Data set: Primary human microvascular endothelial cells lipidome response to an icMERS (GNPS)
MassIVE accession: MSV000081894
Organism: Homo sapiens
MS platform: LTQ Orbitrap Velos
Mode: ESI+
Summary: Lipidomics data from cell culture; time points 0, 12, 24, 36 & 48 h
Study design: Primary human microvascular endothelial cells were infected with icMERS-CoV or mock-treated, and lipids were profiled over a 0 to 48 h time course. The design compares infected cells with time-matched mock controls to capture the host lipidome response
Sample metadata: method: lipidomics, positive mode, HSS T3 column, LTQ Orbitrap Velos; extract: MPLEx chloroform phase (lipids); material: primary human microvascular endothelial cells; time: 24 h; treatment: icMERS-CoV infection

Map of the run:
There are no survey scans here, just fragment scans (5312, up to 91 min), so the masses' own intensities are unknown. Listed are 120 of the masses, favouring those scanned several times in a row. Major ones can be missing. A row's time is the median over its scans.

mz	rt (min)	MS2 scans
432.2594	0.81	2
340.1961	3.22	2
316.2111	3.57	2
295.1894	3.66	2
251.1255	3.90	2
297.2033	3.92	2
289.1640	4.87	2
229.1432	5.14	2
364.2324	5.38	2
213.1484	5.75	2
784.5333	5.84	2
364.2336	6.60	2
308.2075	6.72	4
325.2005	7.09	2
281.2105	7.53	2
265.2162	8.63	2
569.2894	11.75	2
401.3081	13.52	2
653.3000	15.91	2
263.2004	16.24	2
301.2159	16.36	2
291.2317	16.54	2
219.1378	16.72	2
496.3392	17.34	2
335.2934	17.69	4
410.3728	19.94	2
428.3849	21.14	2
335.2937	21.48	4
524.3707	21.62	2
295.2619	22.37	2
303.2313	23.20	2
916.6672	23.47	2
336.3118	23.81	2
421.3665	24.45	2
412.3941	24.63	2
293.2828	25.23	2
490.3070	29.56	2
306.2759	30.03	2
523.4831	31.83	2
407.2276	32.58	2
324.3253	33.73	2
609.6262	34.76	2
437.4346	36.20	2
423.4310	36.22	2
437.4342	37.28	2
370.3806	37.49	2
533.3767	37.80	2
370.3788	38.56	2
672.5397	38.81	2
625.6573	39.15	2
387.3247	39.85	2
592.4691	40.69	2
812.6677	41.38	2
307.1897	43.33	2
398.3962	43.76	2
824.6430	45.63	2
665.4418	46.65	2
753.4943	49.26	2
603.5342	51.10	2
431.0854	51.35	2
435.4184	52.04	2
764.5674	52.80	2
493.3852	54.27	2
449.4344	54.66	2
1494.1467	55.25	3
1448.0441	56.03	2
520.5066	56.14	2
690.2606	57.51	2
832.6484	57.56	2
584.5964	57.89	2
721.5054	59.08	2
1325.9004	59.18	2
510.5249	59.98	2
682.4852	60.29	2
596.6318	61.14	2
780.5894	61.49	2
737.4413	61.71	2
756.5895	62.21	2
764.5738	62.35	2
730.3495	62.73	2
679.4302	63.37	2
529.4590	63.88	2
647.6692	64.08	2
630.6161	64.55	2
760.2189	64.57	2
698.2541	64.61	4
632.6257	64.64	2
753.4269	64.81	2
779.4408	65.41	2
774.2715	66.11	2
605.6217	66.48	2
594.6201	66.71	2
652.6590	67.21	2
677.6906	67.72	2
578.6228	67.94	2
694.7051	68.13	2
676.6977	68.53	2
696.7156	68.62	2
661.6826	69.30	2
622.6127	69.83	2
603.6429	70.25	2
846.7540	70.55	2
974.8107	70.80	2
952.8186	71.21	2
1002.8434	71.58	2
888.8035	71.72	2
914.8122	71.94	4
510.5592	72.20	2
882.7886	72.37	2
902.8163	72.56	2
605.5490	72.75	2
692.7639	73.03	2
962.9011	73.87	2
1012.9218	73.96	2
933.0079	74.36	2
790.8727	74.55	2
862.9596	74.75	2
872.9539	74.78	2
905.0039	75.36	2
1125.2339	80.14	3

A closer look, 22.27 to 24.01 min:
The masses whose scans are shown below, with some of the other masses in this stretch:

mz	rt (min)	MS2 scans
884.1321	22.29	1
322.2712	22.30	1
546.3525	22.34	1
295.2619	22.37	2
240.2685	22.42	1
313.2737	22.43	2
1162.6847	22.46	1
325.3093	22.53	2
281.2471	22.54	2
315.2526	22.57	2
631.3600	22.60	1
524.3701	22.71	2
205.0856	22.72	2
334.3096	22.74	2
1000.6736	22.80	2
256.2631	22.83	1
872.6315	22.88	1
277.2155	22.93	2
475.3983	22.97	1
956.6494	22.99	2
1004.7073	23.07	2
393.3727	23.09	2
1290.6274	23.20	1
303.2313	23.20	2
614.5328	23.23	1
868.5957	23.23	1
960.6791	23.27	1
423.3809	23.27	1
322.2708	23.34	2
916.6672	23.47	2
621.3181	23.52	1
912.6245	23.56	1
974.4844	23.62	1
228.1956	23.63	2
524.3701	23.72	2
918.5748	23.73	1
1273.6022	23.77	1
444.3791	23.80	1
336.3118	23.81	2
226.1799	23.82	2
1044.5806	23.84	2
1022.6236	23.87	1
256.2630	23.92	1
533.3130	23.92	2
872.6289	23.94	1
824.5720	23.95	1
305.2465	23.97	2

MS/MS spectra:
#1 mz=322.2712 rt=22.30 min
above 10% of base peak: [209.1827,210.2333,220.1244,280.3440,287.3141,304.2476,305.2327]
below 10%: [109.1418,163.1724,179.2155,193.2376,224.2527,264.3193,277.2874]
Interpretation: Ion formula C18H37NNaO2+; adduct and structure open. This ion alone may not settle the call.

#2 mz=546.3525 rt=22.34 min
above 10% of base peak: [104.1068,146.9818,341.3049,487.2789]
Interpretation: [M+Na]+ of LPC 18:0, C26H54NO7P; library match, given at the level the spectrum supports. The spectrum gives chain length, not branching or attachment site. Class: lysophosphatidylcholine.
Annotated peaks: m/z 104.1068 C5H14NO+; m/z 146.9818 C2H5NaO4P+; m/z 341.3049 C21H41O3+; m/z 487.2789 C23H45NaO7P+ (loss of C3H9N)

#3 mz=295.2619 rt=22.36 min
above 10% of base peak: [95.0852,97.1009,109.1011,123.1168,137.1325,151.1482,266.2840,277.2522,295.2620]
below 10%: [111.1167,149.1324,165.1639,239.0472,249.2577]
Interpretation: Tentative composition C19H35O2+.
Annotated peaks: m/z 95.0852 C7H11+; m/z 97.1009 C7H13+ (loss of C12H22O2); m/z 109.1011 C8H13+ (loss of C11H22O2); m/z 111.1167 C8H15+ (loss of C11H20O2); m/z 123.1168 C9H15+ (loss of C10H20O2); m/z 137.1325 C10H17+ (loss of C9H18O2); m/z 149.1324 C11H17+ (loss of C8H18O2); m/z 151.1482 C11H19+ (loss of C8H16O2); m/z 165.1639 C12H21+ (loss of C7H14O2); m/z 249.2577 C18H33+ (loss of CH2O2); m/z 277.2522 C19H33O+ (loss of H2O); m/z 295.2620 C19H35O2+ (precursor)

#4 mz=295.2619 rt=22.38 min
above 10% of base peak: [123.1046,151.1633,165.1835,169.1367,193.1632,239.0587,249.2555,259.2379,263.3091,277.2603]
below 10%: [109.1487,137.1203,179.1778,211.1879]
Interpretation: Tentative composition C19H35O2+. This scan alone may not settle the call. Some main peaks are unassigned, so the spectrum may be mixed.

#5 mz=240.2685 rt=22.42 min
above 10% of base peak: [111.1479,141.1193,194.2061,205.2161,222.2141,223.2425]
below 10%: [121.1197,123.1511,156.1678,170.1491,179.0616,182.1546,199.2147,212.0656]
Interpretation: Tentative composition C16H34N+. Some main peaks are unassigned, so the spectrum may be mixed.

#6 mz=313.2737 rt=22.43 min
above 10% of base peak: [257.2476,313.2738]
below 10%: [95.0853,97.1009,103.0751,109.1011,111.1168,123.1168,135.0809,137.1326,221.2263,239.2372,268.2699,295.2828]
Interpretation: Likely the lipid MG 16:0 (C19H38O4, [M+H-H2O]+).
Annotated peaks: m/z 95.0853 C7H11+; m/z 97.1009 C7H13+; m/z 103.0751 C5H11O2+; m/z 109.1011 C8H13+; m/z 111.1168 C8H15+; m/z 123.1168 C9H15+ (loss of C10H22O3); m/z 135.0809 C9H11O+; m/z 137.1326 C10H17+ (loss of C9H20O3); m/z 221.2263 C16H29+ (loss of C3H8O3); m/z 239.2372 C16H31O+ (loss of C3H6O2); m/z 257.2476 C16H33O2+ (loss of C3H4O); m/z 313.2738 C19H37O3+ (precursor)

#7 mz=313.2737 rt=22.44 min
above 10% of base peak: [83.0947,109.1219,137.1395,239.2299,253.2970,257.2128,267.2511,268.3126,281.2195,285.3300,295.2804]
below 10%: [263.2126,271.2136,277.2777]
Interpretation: Ion formula C19H37O3+; adduct and structure open. This scan alone may not settle the call. Some main peaks are unassigned, so the spectrum may be mixed.

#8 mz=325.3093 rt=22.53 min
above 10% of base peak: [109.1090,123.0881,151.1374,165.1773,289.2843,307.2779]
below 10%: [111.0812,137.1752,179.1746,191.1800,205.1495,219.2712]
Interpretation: Ion formula C21H41O2+; adduct and structure open. This scan alone may not settle the call. Some main peaks are unassigned, so the spectrum may be mixed.

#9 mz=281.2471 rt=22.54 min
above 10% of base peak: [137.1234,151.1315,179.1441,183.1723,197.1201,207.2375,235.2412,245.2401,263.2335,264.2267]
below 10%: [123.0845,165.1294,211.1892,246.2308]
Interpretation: Likely formula C18H32O2 ([M+H]+, ion C18H33O2+).

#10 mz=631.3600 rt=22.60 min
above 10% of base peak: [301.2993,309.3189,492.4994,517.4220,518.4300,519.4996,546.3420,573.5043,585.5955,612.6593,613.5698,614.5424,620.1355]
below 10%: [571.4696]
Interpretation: Ion formula C37H52NaO7+; adduct and structure open. This ion alone may not settle the call.

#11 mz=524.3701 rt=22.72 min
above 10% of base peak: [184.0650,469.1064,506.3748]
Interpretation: Ion formula C26H55NO7P+; adduct and structure open. Some main peaks are unassigned, so the spectrum may be mixed.

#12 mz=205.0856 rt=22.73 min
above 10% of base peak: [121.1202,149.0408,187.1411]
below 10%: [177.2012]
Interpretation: Ion formula C12H13O3+; adduct and structure open. This scan alone may not settle the call. Some main peaks are unassigned, so the spectrum may be mixed.

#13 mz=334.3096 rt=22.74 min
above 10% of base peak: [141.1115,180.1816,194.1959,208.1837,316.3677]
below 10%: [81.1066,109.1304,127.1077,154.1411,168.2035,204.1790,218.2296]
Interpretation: Ion formula C22H40NO+; adduct and structure open. This scan alone may not settle the call. Some main peaks are unassigned, so the spectrum may be mixed.

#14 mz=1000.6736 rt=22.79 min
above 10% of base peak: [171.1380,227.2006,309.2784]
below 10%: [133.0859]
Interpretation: Small ions: 171.1380 C10H19O2+, 133.0859 C6H13O3+. Formula: undetermined. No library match.

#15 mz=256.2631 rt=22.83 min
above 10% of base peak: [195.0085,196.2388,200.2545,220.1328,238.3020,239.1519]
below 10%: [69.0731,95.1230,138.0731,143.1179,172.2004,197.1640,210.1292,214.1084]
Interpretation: Tentative composition C16H34NO+.

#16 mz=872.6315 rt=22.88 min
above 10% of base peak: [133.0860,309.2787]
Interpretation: Likely formula C44H86O15 ([M+NH4]+, ion C44H90NO15+).
Annotated peaks: m/z 133.0860 C6H13O3+; m/z 309.2787 C20H37O2+
Possible structures for C44H86O15 [M+NH4]+ (probability): CCCCCCCCC=CCCCCCCCC(=O)OCCOCCOCCOCCOCCOCCOCCOCCOCCOCCOCCOCCOCCO (in silico) 0.20; other 0.80

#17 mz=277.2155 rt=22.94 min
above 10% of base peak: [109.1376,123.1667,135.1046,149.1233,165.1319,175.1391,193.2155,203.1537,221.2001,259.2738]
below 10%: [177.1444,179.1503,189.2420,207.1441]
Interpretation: Ion formula C18H29O2+; adduct and structure open. This scan alone may not settle the call. Some main peaks are unassigned, so the spectrum may be mixed.

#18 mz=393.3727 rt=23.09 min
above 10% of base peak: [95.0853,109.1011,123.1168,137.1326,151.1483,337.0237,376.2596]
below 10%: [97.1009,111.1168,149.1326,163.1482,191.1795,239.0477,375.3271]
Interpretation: Tentative composition C26H49O2+. This scan alone may not settle the call.

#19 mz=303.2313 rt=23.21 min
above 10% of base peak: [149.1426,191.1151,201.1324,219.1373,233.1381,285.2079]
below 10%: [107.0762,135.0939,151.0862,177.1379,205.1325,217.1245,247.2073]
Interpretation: Tentative composition C20H31O2+. Some main peaks are unassigned, so the spectrum may be mixed.

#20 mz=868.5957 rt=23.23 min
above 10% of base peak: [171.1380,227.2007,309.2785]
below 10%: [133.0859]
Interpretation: Likely formula C44H82O15 ([M+NH4]+, ion C44H86NO15+).
Annotated peaks: m/z 133.0859 C6H13O3+; m/z 171.1380 C10H19O2+; m/z 227.2007 C14H27O2+; m/z 309.2785 C20H37O2+
Possible structures for C44H82O15 [M+NH4]+ (probability): CCCCCCCCC=CCCCCCCCC(=O)OCCOCCOCCOCCOCCOCCOCCOCCOCCOCCOC(=O)CCCCC(=O)O (in silico) 0.17; other 0.83

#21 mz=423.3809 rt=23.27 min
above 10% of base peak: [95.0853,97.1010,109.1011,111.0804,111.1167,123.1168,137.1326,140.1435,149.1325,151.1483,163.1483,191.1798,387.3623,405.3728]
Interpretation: Ion formula C27H51O3+; adduct and structure open.
Annotated peaks: m/z 95.0853 C7H11+; m/z 97.1010 C7H13+; m/z 109.1011 C8H13+; m/z 111.0804 C7H11O+; m/z 111.1167 C8H15+; m/z 123.1168 C9H15+; m/z 137.1326 C10H17+; m/z 149.1325 C11H17+; m/z 151.1483 C11H19+; m/z 163.1483 C12H19+; m/z 191.1798 C14H23+; m/z 387.3623 C27H47O+ (loss of 2 H2O); m/z 405.3728 C27H49O2+ (loss of H2O)

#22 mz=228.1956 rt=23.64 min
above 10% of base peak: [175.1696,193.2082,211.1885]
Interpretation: Tentative composition C13H26NO2+. Some main peaks are unassigned, so the spectrum may be mixed.

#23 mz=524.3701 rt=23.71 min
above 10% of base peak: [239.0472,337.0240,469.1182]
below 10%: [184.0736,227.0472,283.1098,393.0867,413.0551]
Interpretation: Ion formula C26H55NO7P+; adduct and structure open. Some main peaks are unassigned, so the spectrum may be mixed.

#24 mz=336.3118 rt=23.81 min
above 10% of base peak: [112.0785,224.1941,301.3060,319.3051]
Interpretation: Ion formula C19H38N5+; adduct and structure open. This scan alone may not settle the call. Some main peaks are unassigned, so the spectrum may be mixed.

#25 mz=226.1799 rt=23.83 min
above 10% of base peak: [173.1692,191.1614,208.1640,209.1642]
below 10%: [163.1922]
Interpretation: Ion formula C13H24NO2+; adduct and structure open. This scan alone may not settle the call. Some main peaks are unassigned, so the spectrum may be mixed.

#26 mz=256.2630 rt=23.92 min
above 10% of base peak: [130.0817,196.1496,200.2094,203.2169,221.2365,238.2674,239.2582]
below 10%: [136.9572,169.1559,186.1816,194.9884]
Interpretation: Tentative composition C16H34NO+.

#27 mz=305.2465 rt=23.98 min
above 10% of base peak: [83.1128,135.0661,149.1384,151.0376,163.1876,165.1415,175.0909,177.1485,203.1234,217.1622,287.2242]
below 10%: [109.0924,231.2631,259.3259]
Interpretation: Ion formula C20H33O2+; adduct and structure open. This scan alone may not settle the call. Some main peaks are unassigned, so the spectrum may be mixed.

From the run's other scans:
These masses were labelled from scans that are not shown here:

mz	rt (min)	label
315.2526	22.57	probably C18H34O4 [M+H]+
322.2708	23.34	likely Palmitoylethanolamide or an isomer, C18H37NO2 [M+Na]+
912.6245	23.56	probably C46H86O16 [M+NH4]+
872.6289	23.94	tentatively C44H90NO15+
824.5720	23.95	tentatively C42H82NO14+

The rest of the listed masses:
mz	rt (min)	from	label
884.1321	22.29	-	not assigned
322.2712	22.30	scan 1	probably C18H37NNaO2+
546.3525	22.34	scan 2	putatively LPC 18:0, C26H54NO7P [M+Na]+
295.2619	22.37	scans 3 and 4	tentatively C19H35O2+
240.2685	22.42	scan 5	tentatively C16H34N+ (the spectrum may be mixed)
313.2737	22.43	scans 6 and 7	likely MG 16:0, C19H38O4 [M+H-H2O]+
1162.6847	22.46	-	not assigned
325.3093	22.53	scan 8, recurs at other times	probably C21H41O2+ (the spectrum may be mixed) (perhaps background, or a peak's tail)
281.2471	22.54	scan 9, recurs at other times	probably C18H32O2 [M+H]+ (perhaps background, or a peak's tail)
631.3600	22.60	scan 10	probably C37H52NaO7+
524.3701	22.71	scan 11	probably C26H55NO7P+ (the spectrum may be mixed)
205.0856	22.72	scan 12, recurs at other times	probably C12H13O3+ (the spectrum may be mixed) (perhaps background, or a peak's tail)
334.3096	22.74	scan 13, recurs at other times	probably C22H40NO+ (the spectrum may be mixed) (perhaps background, or a peak's tail)
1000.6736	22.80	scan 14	not assigned
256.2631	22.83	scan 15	tentatively C16H34NO+
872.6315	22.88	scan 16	probably C44H86O15 [M+NH4]+
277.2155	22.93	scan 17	probably C18H29O2+ (the spectrum may be mixed)
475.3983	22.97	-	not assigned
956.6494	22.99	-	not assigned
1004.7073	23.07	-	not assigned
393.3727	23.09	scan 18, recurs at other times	tentatively C26H49O2+ (perhaps background, or a peak's tail)
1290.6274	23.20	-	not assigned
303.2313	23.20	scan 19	tentatively C20H31O2+ (the spectrum may be mixed)
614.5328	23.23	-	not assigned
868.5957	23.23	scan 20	probably C44H82O15 [M+NH4]+
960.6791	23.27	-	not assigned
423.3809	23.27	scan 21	C27H51O3+
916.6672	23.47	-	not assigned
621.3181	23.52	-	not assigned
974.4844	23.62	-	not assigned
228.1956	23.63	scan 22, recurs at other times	tentatively C13H26NO2+ (the spectrum may be mixed) (perhaps background, or a peak's tail)
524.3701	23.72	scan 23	probably C26H55NO7P+ (the spectrum may be mixed)
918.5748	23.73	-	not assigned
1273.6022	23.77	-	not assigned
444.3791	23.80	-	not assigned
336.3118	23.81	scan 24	probably C19H38N5+ (the spectrum may be mixed)
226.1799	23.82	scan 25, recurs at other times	probably C13H24NO2+ (the spectrum may be mixed) (perhaps background, or a peak's tail)
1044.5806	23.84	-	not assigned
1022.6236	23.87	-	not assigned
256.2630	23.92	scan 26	tentatively C16H34NO+
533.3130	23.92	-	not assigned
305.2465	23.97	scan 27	probably C20H33O2+ (the spectrum may be mixed)